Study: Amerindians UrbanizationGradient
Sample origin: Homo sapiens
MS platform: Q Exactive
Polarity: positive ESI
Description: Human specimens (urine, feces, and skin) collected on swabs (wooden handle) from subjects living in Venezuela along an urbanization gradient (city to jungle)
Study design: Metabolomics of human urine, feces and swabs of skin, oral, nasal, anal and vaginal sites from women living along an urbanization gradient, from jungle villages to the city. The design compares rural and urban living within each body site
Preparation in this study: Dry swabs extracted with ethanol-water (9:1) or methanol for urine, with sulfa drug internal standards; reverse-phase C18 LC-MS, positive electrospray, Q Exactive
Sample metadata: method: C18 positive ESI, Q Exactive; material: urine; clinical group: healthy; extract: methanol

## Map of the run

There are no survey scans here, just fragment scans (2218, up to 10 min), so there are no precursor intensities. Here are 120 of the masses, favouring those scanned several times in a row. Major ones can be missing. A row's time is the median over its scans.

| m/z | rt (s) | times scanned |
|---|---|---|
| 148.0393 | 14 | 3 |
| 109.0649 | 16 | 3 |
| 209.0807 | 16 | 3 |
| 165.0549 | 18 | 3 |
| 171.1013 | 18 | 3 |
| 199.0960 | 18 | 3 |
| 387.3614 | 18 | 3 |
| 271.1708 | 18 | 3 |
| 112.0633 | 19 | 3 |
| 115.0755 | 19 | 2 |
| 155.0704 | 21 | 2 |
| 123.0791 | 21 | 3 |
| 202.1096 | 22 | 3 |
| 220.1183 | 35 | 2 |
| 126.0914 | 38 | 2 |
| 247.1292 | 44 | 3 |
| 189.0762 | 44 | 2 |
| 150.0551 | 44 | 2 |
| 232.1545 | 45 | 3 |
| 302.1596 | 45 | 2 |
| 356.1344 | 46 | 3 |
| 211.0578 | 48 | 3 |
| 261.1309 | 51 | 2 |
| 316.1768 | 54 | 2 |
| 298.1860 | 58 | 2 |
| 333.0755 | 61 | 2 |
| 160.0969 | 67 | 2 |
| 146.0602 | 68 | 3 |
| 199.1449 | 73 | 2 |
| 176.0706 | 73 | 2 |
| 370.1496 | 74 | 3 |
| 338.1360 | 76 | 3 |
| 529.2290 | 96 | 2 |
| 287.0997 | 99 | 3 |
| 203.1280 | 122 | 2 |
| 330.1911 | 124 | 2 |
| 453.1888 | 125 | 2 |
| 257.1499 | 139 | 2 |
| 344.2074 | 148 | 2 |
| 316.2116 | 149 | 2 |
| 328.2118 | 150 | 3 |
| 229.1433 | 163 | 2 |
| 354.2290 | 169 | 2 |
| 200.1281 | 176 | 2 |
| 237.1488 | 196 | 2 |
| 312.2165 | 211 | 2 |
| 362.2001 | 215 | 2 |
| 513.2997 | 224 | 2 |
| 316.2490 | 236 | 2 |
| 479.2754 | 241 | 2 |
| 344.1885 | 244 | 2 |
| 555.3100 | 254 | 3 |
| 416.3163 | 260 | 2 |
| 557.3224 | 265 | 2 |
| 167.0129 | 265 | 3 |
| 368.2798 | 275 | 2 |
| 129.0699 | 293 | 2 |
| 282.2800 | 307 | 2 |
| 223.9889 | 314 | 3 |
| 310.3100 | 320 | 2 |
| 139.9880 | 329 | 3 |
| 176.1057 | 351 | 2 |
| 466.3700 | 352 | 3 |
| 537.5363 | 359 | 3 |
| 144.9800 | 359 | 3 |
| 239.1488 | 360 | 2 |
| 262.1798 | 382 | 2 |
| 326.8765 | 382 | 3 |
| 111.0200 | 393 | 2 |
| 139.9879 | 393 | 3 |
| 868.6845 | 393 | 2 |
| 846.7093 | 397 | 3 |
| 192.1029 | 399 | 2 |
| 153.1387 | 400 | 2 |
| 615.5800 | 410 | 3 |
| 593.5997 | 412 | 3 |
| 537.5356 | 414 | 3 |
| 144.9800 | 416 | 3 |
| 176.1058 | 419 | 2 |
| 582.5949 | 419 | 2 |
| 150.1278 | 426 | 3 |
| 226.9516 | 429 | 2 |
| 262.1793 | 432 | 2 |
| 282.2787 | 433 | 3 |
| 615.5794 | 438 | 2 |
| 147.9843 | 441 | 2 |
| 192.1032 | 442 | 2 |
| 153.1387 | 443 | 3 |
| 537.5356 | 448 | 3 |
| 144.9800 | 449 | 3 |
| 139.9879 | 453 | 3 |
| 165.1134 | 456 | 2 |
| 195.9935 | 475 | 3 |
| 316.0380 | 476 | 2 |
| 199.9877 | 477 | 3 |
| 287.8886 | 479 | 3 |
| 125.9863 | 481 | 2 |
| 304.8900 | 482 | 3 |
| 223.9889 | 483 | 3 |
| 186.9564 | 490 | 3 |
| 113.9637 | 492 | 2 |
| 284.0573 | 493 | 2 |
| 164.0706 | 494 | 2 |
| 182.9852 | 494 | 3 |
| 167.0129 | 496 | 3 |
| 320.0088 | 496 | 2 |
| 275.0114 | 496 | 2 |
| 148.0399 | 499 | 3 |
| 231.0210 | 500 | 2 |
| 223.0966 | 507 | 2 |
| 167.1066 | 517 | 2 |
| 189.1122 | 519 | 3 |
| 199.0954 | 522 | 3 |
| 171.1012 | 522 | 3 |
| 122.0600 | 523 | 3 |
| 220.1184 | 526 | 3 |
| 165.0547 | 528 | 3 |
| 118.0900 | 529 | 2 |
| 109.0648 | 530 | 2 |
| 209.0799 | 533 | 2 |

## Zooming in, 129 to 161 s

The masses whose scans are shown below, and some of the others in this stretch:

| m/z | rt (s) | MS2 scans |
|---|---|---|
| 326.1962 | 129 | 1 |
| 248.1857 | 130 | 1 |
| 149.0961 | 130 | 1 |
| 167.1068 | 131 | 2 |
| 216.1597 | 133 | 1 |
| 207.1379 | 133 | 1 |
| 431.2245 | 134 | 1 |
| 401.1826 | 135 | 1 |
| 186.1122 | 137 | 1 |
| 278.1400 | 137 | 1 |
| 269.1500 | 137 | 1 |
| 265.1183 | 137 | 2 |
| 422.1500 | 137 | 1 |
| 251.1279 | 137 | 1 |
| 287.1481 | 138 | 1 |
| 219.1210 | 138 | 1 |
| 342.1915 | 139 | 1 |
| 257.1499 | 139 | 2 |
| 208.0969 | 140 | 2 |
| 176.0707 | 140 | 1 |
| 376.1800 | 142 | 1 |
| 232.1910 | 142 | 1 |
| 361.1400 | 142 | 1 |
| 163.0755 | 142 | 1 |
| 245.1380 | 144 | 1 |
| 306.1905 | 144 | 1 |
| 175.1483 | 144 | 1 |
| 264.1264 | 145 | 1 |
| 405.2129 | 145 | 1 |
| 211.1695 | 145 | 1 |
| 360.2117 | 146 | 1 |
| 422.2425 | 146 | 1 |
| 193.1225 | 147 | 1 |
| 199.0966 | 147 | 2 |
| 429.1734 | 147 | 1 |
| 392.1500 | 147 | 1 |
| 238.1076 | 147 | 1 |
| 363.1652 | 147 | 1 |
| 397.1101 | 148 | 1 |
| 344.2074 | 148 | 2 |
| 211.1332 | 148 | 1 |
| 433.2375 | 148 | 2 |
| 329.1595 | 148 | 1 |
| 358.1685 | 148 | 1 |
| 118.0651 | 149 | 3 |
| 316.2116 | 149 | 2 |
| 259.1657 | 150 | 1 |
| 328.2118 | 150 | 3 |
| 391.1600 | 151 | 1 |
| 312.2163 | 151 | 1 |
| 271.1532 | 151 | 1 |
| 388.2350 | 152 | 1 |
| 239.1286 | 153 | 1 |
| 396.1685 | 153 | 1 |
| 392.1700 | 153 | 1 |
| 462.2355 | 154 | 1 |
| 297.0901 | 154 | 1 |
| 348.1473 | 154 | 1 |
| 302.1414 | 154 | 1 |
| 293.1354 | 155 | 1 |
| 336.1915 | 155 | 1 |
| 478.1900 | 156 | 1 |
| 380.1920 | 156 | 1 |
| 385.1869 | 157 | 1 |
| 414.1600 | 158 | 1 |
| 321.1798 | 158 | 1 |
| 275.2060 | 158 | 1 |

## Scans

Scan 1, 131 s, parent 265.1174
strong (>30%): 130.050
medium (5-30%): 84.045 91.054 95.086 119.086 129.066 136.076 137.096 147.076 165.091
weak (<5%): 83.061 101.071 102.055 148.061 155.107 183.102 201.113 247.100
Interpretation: C13H16N2O4, seen as [M+H]+. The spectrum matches Phenylacetylglutamine, NC(=O)CCC(NC(=O)Cc1ccccc1)C(=O)O (MSI level 2).
Fragment ions: 83.061 C4H7N2+ | 84.045 C4H6NO+ | 91.054 C7H7+ benzyl/tropylium | 101.071 C4H9N2O+ | 102.055 C4H8NO2+ | 129.066 C5H9N2O2+ | 130.050 C5H8NO3+ (*C(CCC(N)=O)C(=O)O) | 136.076 C8H10NO+ (*NC(=O)Cc1ccccc1) | 147.076 C5H11N2O3+ (*NC(CCC(N)=O)C(=O)O)

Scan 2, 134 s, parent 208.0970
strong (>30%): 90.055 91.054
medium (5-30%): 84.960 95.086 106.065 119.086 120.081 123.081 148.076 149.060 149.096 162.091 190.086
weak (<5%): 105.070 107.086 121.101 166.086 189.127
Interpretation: Ion C11H14NO3+, likely [M+H]+ of C11H13NO3; structure open.
Candidates for C11H13NO3 [M+H]+, with the chance of each: 20% phenylacetylalanine, CC(NC(=O)Cc1ccccc1)C(=O)O | 80% none of these
Fragment ions: 90.055 C3H8NO2+ | 91.054 C7H7+ | 95.086 C7H11+ | 105.070 C8H9+ | 106.065 C7H8N+ | 107.086 C8H11+ | 119.086 C9H11+ loss of C2H3NO3 | 120.081 C8H10N+ loss of C3H4O3 | 121.101 C9H13+ loss of C2HNO3 | 123.081 C8H11O+ loss of C3H3NO2 | 148.076 C9H10NO+ loss of C2H4O2 | 149.060 C9H9O2+ loss of C2H5NO | 149.096 C10H13O+ loss of CHNO2 | 162.091 C10H12NO+ loss of CH2O2 | 166.086 C9H12NO2+ loss of C2H2O | 190.086 C11H12NO2+ loss of H2O

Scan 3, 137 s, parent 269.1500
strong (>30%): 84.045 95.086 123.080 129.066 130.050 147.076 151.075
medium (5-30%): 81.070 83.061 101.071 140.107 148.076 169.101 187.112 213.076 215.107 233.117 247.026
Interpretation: Level 3: related to FA 10:2 amide of glutamine, with -C2H4 (-28.0313 Da). So [M+H]+ of C13H20N2O4. Treat the relationship as a lead only.
Fragment ions: 81.070 C6H9+ | 83.061 C4H7N2+ | 84.045 C4H6NO+ | 95.086 C7H11+ | 101.071 C4H9N2O+ | 123.080 C8H11O+ | 129.066 C5H9N2O2+ | 130.050 C5H8NO3+ | 140.107 C8H14NO+ | 147.076 C5H11N2O3+

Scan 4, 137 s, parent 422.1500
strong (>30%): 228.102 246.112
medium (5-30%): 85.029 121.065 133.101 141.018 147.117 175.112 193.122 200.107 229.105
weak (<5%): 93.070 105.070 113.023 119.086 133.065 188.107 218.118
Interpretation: Fragments with one fitting formula: 147.117 C11H15+, 133.101 C10H13+, 121.065 C8H9O+, 85.029 C4H5O2+.

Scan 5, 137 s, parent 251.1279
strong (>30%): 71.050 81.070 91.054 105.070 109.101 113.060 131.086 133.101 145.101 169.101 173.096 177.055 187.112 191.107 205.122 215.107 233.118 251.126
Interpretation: The ion is best explained as C14H19O4+.
Fragment ions: 71.050 C4H7O+ | 81.070 C6H9+ | 91.054 C7H7+ | 105.070 C8H9+ | 109.101 C8H13+ | 113.060 C6H9O2+ | 131.086 C10H11+ | 133.101 C10H13+ | 145.101 C11H13+ | 169.101 C13H13+ | 173.096 C12H13O+ loss of C2H6O3 | 177.055 C10H9O3+ loss of C4H10O | 187.112 C13H15O+ loss of CH2O2 + H2O | 191.107 C12H15O2+ loss of C2H4O2 | 205.122 C13H17O2+ loss of CH2O2 | 215.107 C14H15O2+ loss of 2 H2O | 233.118 C14H17O3+ loss of H2O | 251.126 C14H19O4+ (precursor)

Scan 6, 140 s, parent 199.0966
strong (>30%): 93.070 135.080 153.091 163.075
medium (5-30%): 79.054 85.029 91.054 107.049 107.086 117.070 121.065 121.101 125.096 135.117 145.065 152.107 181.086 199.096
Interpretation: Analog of Alyxialactone (CC1C(O)CC2C(CO)C(=O)OCC12); mass difference -2.0157, -H2. Likely C10H14O4, observed as [M+H]+. The link is tentative.
Fragment ions: 79.054 C6H7+ | 91.054 C7H7+ | 93.070 C7H9+ | 107.049 C7H7O+ loss of C3H8O3 | 107.086 C8H11+ loss of C2H4O4 | 117.070 C9H9+ | 121.065 C8H9O+ loss of C2H6O3 | 121.101 C9H13+ loss of CH2O4 | 125.096 C8H13O+ loss of C2H2O3 | 135.080 C9H11O+ loss of CH2O2 + H2O | 145.065 C10H9O+ loss of 3 H2O | 153.091 C9H13O2+ loss of CH2O2 | 163.075 C10H11O2+ loss of 2 H2O | 181.086 C10H13O3+ loss of H2O | 199.096 C10H15O4+ (precursor)

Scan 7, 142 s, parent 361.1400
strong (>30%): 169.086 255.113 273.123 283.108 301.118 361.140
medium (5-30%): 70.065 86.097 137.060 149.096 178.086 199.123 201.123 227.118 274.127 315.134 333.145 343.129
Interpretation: Ion C18H21N2O6+, likely [M+H]+ of C18H20N2O6; structure open.
Candidates for C18H20N2O6 [M+H]+, with the chance of each: 9% CC1=C(CCC(=O)O)C(=Cc2[nH]c(C=O)c(C)c2CCC(=O)O)NC1=O (in silico) | 3% Cc1c(-c2[nH]c(C=O)c(CCC(=O)O)c2C)[nH]c(C=O)c1CCC(=O)O (in silico) | 3% Cc1c(C=O)[nH]c(-c2[nH]c(C=O)c(C)c2CCC(=O)O)c1CCC(=O)O (in silico) | 85% none of these
Fragment ions: 70.065 C4H8N+ | 86.097 C5H12N+ | 137.060 C8H9O2+ | 149.096 C10H13O+ | 169.086 C9H13O3+ | 178.086 C10H12NO2+ | 199.123 C13H15N2+ | 227.118 C14H15N2O+ | 255.113 C15H15N2O2+ | 273.123 C15H17N2O3+ loss of C3H4O3 | 283.108 C16H15N2O3+ loss of C2H6O3 | 301.118 C16H17N2O4+ loss of C2H4O2 | 315.134 C17H19N2O4+ loss of CH2O2 | 333.145 C17H21N2O5+ loss of CO | 343.129 C18H19N2O5+ loss of H2O | 361.140 C18H21N2O6+ (precursor)

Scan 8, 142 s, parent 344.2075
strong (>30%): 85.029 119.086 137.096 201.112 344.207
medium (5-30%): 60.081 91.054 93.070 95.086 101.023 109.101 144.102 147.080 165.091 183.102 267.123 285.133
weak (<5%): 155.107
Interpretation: Level 3: CAR 10:2;O2 | C17H29NO6 | [M+H]+. Only the carbons, unsaturation and extra oxygens of the chain are known.
Fragment ions: 60.081 C3H10N+ | 85.029 C4H5O2+ | 91.054 C7H7+ | 93.070 C7H9+ | 95.086 C7H11+ | 101.023 C4H5O3+ | 109.101 C8H13+ | 119.086 C9H11+ | 137.096 C9H13O+ | 144.102 C7H14NO2+ | 147.080 C10H11O+ | 165.091 C10H13O2+ | 183.102 C10H15O3+ | 201.112 C10H17O4+ | 267.123 C14H19O5+ | 285.133 C14H21O6+ loss of C3H9N | 344.207 C17H30NO6+ (precursor)

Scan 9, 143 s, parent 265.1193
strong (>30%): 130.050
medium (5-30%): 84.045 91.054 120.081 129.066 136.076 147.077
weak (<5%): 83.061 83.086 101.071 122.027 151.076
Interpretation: Level 2: Phenylacetylglutamine | C13H16N2O4 | [M+H]+ | NC(=O)CCC(NC(=O)Cc1ccccc1)C(=O)O Isomers are not excluded.
Fragment ions: 83.061 C4H7N2+ | 84.045 C4H6NO+ | 91.054 C7H7+ benzyl/tropylium | 101.071 C4H9N2O+ | 129.066 C5H9N2O2+ | 130.050 C5H8NO3+ (*C(CCC(N)=O)C(=O)O) | 136.076 C8H10NO+ (*NC(=O)Cc1ccccc1) | 147.077 C5H11N2O3+ (*NC(CCC(N)=O)C(=O)O)

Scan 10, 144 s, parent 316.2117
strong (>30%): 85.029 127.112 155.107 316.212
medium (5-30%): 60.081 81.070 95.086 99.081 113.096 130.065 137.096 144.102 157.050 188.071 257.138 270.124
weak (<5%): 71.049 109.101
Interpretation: CAR 9:1;O, C16H29NO5, [M+H]+; acylcarnitine by its class-specific fragments.
Fragment ions: 60.081 C3H10N+ | 71.049 C4H7O+ | 81.070 C6H9+ | 85.029 C4H5O2+ | 95.086 C7H11+ | 99.081 C6H11O+ | 109.101 C8H13+ | 113.096 C7H13O+ | 127.112 C8H15O+ | 130.065 C9H8N+ | 137.096 C9H13O+ | 144.102 C7H14NO2+ | 155.107 C9H15O2+ | 157.050 C7H9O4+ | 257.138 C13H21O5+ loss of C3H9N | 316.212 C16H30NO5+ (precursor)

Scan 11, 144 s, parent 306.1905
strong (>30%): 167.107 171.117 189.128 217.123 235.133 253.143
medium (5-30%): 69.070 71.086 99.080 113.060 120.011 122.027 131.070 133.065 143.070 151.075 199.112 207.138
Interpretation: Ion formula probably C14H28NO6+. Another ion of the same compound would help confirm this.
Fragment ions: 69.070 C5H9+ | 71.086 C5H11+ | 99.080 C6H11O+ | 113.060 C6H9O2+ | 131.070 C6H11O3+ | 133.065 C9H9O+ | 143.070 C7H11O3+ | 151.075 C9H11O2+ | 167.107 C10H15O2+ | 171.117 C13H15+ | 189.128 C13H17O+ | 207.138 C13H19O2+ | 217.123 C14H17O2+ | 235.133 C14H19O3+ | 253.143 C14H21O4+ loss of 2 H2O + NH3

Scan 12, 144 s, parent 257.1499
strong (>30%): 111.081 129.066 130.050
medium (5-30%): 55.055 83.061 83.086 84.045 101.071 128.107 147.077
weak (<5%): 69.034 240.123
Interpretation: Ion C12H21N2O4+, likely [M+H]+ of C12H20N2O4; structure open.
Candidates for C12H20N2O4 [M+H]+, with the chance of each: 17% N(2)-[(2E)-3-methylhex-2-enoyl]-glutamine, CCCC(C)=CC(=O)NC(CCC(N)=O)C(=O)O | 6% 5-amino-2-(hept-2-enoylamino)-5-oxopentanoic acid, CCCCC=CC(=O)NC(CCC(N)=O)C(=O)O (in silico) | 77% none of these
Fragment ions: 55.055 C4H7+ | 69.034 C4H5O+ | 83.061 C4H7N2+ | 83.086 C6H11+ | 84.045 C4H6NO+ | 101.071 C4H9N2O+ | 111.081 C7H11O+ | 128.107 C7H14NO+ | 129.066 C5H9N2O2+ | 130.050 C5H8NO3+ | 147.077 C5H11N2O3+

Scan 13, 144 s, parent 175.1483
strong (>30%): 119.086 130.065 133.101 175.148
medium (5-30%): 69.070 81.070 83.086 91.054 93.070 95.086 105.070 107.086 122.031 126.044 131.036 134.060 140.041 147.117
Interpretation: The ion is C13H19+.
Fragment ions: 69.070 C5H9+ | 81.070 C6H9+ loss of C7H10 | 83.086 C6H11+ loss of C7H8 | 91.054 C7H7+ loss of C6H12 | 93.070 C7H9+ loss of C6H10 | 95.086 C7H11+ loss of C6H8 | 105.070 C8H9+ loss of C5H10 | 107.086 C8H11+ loss of C5H8 | 119.086 C9H11+ loss of C4H8 | 133.101 C10H13+ loss of C3H6 | 147.117 C11H15+ loss of C2H4 | 175.148 C13H19+ (precursor)

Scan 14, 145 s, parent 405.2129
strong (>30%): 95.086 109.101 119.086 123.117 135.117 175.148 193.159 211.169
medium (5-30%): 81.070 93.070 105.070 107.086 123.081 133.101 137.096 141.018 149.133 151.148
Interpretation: Ion C19H33O9+, likely [M+H]+ of C19H32O9; structure open. Another ion of the same compound would help confirm this.
Fragment ions: 81.070 C6H9+ | 93.070 C7H9+ | 95.086 C7H11+ | 105.070 C8H9+ | 107.086 C8H11+ | 109.101 C8H13+ | 119.086 C9H11+ | 123.081 C8H11O+ | 123.117 C9H15+ | 133.101 C10H13+ | 135.117 C10H15+ | 137.096 C9H13O+ | 141.018 C6H5O4+ | 149.133 C11H17+ | 151.148 C11H19+ | 175.148 C13H19+ | 193.159 C13H21O+ | 211.169 C13H23O2+

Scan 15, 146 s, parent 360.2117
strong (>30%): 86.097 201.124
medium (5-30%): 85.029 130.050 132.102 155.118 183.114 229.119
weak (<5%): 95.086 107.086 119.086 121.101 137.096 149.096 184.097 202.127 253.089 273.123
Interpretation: Tentatively Asp-Ile-Ile, CCC(C)C(NC(=O)C(NC(=O)C(N)CC(=O)O)C(C)CC)C(=O)O or a related isomer (C16H29N3O6, [M+H]+).
Fragment ions: 85.029 C4H5O2+ | 86.097 C5H12N+ | 130.050 C5H8NO3+ | 132.102 C6H14NO2+ | 149.096 C10H13O+ | 155.118 C8H15N2O+ | 183.114 C9H15N2O2+ | 184.097 C9H14NO3+ | 201.124 C9H17N2O3+ | 229.119 C10H17N2O4+

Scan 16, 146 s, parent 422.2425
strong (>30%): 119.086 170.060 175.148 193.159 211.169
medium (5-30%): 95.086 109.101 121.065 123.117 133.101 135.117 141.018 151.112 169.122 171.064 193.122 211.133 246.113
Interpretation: Fragments with one fitting formula: 135.117 C10H15+, 133.101 C10H13+, 123.117 C9H15+, 119.086 C9H11+, 109.101 C8H13+, 95.086 C7H11+.

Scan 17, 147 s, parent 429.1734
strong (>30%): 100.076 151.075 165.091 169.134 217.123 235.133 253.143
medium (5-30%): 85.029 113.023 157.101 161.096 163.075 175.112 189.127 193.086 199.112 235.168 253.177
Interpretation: Losses from the precursor: C6H8O6 to 253.143. Fragments with one fitting formula: 157.101 C12H13+, 113.023 C5H5O3+, 100.076 C5H10NO+, 85.029 C4H5O2+.

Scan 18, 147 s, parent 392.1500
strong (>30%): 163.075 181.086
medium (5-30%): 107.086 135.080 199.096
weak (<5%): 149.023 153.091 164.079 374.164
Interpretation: Ranked ion formulas (unconfirmed): C23H22NO5+ 0.63. Assuming C23H22NO5+: assigned product ions: 199.096 C10H15O4+, 181.086 C10H13O3+, 163.075 C10H11O2+, 153.091 C9H13O2+, 135.080 C9H11O+, 107.086 C8H11+.

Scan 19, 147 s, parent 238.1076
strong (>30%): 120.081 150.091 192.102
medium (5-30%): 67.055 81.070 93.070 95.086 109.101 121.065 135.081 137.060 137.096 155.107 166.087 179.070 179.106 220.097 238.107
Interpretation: Ion C12H16NO4+, likely [M+H]+ of C12H15NO4; structure open. Class: Carboxylic acids and derivatives.
Candidates for C12H15NO4 [M+H]+, with the chance of each: 21% N-lactoyl-phenylalanine, CC(O)C(=O)NC(Cc1ccccc1)C(=O)O | 79% none of these
Fragment ions: 67.055 C5H7+ | 81.070 C6H9+ | 93.070 C7H9+ | 95.086 C7H11+ | 109.101 C8H13+ | 120.081 C8H10N+ | 121.065 C8H9O+ | 135.081 C9H11O+ | 137.060 C8H9O2+ | 137.096 C9H13O+ | 150.091 C9H12NO+ loss of C3H4O3 | 155.107 C9H15O2+ loss of C3HNO2 | 166.087 C9H12NO2+ loss of C3H4O2 | 179.070 C10H11O3+ loss of C2H5NO | 179.106 C11H15O2+ loss of CHNO2 | 192.102 C11H14NO2+ loss of CH2O2 | 220.097 C12H14NO3+ loss of H2O | 238.107 C12H16NO4+ (precursor)

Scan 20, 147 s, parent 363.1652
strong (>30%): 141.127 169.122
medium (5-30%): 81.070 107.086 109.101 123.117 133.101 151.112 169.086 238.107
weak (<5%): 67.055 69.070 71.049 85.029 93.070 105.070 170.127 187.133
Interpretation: Ion C16H27O9+, likely [M+H]+ of C16H26O9; structure open.
Fragment ions: 67.055 C5H7+ | 81.070 C6H9+ | 85.029 C4H5O2+ | 93.070 C7H9+ | 107.086 C8H11+ | 109.101 C8H13+ | 123.117 C9H15+ | 133.101 C10H13+ | 141.127 C9H17O+ | 151.112 C10H15O+ | 169.086 C9H13O3+ | 169.122 C10H17O2+ | 187.133 C10H19O3+

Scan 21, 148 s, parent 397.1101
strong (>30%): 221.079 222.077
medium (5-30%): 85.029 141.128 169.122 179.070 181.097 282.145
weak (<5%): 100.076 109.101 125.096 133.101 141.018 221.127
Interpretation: Ion C16H22NaO10+, likely [M+Na]+ of C16H22O10; structure open. A better scan would help confirm this.
Fragment ions: 85.029 C4H5O2+ | 125.096 C8H13O+ | 133.101 C10H13+ | 141.128 C9H17O+ | 169.122 C10H17O2+ | 179.070 C10H11O3+ | 221.079 C10H14NaO4+

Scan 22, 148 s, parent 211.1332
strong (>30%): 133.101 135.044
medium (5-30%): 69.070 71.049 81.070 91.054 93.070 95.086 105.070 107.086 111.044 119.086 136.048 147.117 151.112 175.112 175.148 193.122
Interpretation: Ion C12H19O3+, likely [M+H]+ of C12H18O3; structure open.
Candidates for C12H18O3 [M+H]+, with the chance of each: 10% Jasmonic acid, CCC=CCC1C(=O)CCC1CC(=O)O | 90% none of these
Fragment ions: 69.070 C5H9+ | 71.049 C4H7O+ | 81.070 C6H9+ | 91.054 C7H7+ | 93.070 C7H9+ | 95.086 C7H11+ | 105.070 C8H9+ | 107.086 C8H11+ | 111.044 C6H7O2+ | 119.086 C9H11+ loss of C3H8O3 | 133.101 C10H13+ loss of C2H6O3 | 147.117 C11H15+ loss of CH2O2 + H2O | 151.112 C10H15O+ loss of C2H4O2 | 175.112 C12H15O+ loss of 2 H2O | 193.122 C12H17O2+ loss of H2O

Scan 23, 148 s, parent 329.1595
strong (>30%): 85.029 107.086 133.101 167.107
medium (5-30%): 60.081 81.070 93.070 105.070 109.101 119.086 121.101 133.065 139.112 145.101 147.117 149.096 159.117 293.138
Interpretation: The ion is C16H25O7+.
Fragment ions: 81.070 C6H9+ | 85.029 C4H5O2+ | 93.070 C7H9+ | 105.070 C8H9+ | 107.086 C8H11+ | 109.101 C8H13+ | 119.086 C9H11+ | 121.101 C9H13+ | 133.065 C9H9O+ | 133.101 C10H13+ | 139.112 C9H15O+ | 145.101 C11H13+ | 147.117 C11H15+ | 149.096 C10H13O+ | 159.117 C12H15+ | 167.107 C10H15O2+ | 293.138 C16H21O5+ loss of 2 H2O

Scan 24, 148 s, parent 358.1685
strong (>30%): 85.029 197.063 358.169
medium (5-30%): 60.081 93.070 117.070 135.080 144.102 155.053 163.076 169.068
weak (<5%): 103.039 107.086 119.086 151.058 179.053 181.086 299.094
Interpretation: Ion formula probably C17H28NO5S+. Another ion of the same compound would help confirm this.
Fragment ions: 60.081 C3H10N+ | 85.029 C4H5O2+ | 93.070 C7H9+ | 103.039 C4H7O3+ | 107.086 C8H11+ | 117.070 C9H9+ | 119.086 C9H11+ | 135.080 C9H11O+ | 144.102 C7H14NO2+ | 151.058 C9H11S+ | 155.053 C8H11OS+ | 163.076 C10H11O2+ | 169.068 C9H13OS+ | 179.053 C10H11OS+ | 181.086 C10H13O3+ | 197.063 C10H13O2S+ | 299.094 C14H19O5S+ loss of C3H9N | 358.169 C17H28NO5S+ (precursor)

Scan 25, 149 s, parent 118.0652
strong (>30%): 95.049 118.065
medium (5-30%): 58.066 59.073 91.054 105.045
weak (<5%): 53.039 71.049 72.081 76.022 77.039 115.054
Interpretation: The ion is C8H8N+.

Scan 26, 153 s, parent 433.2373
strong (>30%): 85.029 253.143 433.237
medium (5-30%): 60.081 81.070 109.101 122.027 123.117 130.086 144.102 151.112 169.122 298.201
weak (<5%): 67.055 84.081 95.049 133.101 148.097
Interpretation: Ion C20H37N2O6S+, likely [M+H]+ of C20H36N2O6S; structure open.
Candidates for C20H36N2O6S [M+H]+, with the chance of each: 14% CCCCCC=CC(CC(=O)OC(CC(=O)[O-])C[N+](C)(C)C)SCC(N)C(=O)O (in silico) | 3% CCCCCC=CC(CC(=O)OC(CCC(=O)[O-])[N+](C)(C)C)SCC(N)C(=O)O (in silico) | 83% none of these
Fragment ions: 60.081 C3H10N+ | 81.070 C6H9+ | 85.029 C4H5O2+ | 109.101 C8H13+ | 122.027 C3H8NO2S+ | 123.117 C9H15+ | 130.086 C6H12NO2+ | 133.101 C10H13+ | 144.102 C7H14NO2+ | 151.112 C10H15O+ | 169.122 C10H17O2+ | 253.143 C14H21O4+ | 298.201 C16H28NO4+ | 433.237 C20H37N2O6S+ (precursor)

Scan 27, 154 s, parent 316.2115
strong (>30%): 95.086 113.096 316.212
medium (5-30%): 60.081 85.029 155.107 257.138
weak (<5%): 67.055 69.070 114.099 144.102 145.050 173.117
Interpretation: Ion C16H30NO5+, likely [M+H]+ of C16H29NO5; structure open.
Fragment ions: 60.081 C3H10N+ | 85.029 C4H5O2+ | 95.086 C7H11+ | 113.096 C7H13O+ | 144.102 C7H14NO2+ | 145.050 C6H9O4+ | 155.107 C9H15O2+ | 173.117 C9H17O3+ | 257.138 C13H21O5+ loss of C3H9N | 316.212 C16H30NO5+ (precursor)

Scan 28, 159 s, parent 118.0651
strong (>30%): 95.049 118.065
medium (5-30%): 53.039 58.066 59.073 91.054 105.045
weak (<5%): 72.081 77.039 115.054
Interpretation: The ion is C8H8N+.

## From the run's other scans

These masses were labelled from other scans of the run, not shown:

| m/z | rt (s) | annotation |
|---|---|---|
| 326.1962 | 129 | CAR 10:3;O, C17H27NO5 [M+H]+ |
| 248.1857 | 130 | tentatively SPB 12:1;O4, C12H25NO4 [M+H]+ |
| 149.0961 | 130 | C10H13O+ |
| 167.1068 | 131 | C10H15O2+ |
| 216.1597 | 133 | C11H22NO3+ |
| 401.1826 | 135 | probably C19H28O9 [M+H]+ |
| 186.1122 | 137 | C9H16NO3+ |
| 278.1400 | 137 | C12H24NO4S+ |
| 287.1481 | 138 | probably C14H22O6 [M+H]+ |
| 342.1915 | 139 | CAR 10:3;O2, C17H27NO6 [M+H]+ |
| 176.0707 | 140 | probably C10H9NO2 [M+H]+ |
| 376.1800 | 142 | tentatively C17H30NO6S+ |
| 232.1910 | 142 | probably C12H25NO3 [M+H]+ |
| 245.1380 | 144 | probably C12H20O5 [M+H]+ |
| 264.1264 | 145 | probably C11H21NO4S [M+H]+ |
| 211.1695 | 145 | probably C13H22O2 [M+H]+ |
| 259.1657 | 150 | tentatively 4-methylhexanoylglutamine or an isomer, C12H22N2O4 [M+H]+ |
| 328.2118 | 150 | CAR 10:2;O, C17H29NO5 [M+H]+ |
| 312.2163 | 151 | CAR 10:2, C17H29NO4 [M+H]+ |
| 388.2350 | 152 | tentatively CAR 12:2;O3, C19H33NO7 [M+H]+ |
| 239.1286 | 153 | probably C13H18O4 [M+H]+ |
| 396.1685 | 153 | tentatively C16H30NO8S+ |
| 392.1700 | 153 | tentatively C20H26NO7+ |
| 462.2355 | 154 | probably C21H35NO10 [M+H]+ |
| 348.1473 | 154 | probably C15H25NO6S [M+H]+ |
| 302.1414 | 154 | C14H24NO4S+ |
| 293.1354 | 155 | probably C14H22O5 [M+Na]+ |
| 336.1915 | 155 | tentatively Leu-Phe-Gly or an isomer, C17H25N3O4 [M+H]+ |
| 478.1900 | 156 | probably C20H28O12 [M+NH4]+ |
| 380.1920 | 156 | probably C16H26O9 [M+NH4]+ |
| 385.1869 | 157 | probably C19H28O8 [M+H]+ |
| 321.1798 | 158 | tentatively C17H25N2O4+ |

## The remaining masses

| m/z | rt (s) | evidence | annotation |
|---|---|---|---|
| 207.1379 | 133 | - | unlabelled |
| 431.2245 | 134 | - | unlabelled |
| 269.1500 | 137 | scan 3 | probably C13H20N2O4 [M+H]+ |
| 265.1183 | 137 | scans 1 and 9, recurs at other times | putatively Phenylacetylglutamine, C13H16N2O4 [M+H]+ (perhaps background, or a peak's tail) |
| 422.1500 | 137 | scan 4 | unlabelled |
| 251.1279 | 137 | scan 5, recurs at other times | C14H19O4+ (perhaps background, or a peak's tail) |
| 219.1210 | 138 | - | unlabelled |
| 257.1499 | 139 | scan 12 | probably C12H20N2O4 [M+H]+ |
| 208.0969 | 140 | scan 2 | probably C11H13NO3 [M+H]+ |
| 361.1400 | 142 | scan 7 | probably C18H20N2O6 [M+H]+ |
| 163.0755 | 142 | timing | probably [M+H-2H2O]+ of the molecule that gives 199.0966 (C10H14O4) |
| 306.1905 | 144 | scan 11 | tentatively C14H28NO6+ |
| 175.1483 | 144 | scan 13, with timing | probably [M+H-2H2O]+ of the molecule that gives 211.1695 (C13H22O2) |
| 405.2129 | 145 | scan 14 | probably C19H32O9 [M+H]+ |
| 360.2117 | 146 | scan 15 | tentatively Asp-Ile-Ile or an isomer, C16H29N3O6 [M+H]+ |
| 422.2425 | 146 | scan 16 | unlabelled |
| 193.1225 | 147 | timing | probably [M+H-H2O]+ of the molecule that gives 211.1332 (C12H18O3) |
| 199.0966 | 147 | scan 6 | probably C10H14O4 [M+H]+ |
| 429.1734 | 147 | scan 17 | unlabelled |
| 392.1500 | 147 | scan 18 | unlabelled |
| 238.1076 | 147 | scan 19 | probably C12H15NO4 [M+H]+ |
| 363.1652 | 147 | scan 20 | probably C16H26O9 [M+H]+ |
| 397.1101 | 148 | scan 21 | probably C16H22O10 [M+Na]+ |
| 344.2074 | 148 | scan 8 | CAR 10:2;O2, C17H29NO6 [M+H]+ |
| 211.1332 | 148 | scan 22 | probably C12H18O3 [M+H]+ |
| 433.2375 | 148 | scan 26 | probably C20H36N2O6S [M+H]+ |
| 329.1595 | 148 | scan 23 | C16H25O7+ |
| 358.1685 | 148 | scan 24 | tentatively C17H28NO5S+ |
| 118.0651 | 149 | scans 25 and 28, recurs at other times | probably C8H8N+ (perhaps background, or a peak's tail) |
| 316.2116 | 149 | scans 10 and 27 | CAR 9:1;O, C16H29NO5 [M+H]+ |
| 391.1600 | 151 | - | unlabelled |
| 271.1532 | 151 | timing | probably [M+H]+ of the molecule that gives 293.1354 (C14H22O5) |
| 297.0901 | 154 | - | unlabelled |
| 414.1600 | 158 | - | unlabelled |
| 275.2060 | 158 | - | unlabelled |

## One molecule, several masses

- At 145 s, 2 masses probably come from one molecule, C13H22O2: 211.1695 [M+H]+ and 175.1483 [M+H-2H2O]+.
- At 147 s, 2 masses probably come from one molecule, C10H14O4: 199.0966 [M+H]+ and 163.0755 [M+H-2H2O]+.
- At 148 s, 2 masses probably come from one molecule, C12H18O3: 211.1332 [M+H]+ and 193.1225 [M+H-H2O]+.
- At 155 s, 2 masses probably come from one molecule, C14H22O5: 293.1354 [M+Na]+ and 271.1532 [M+H]+.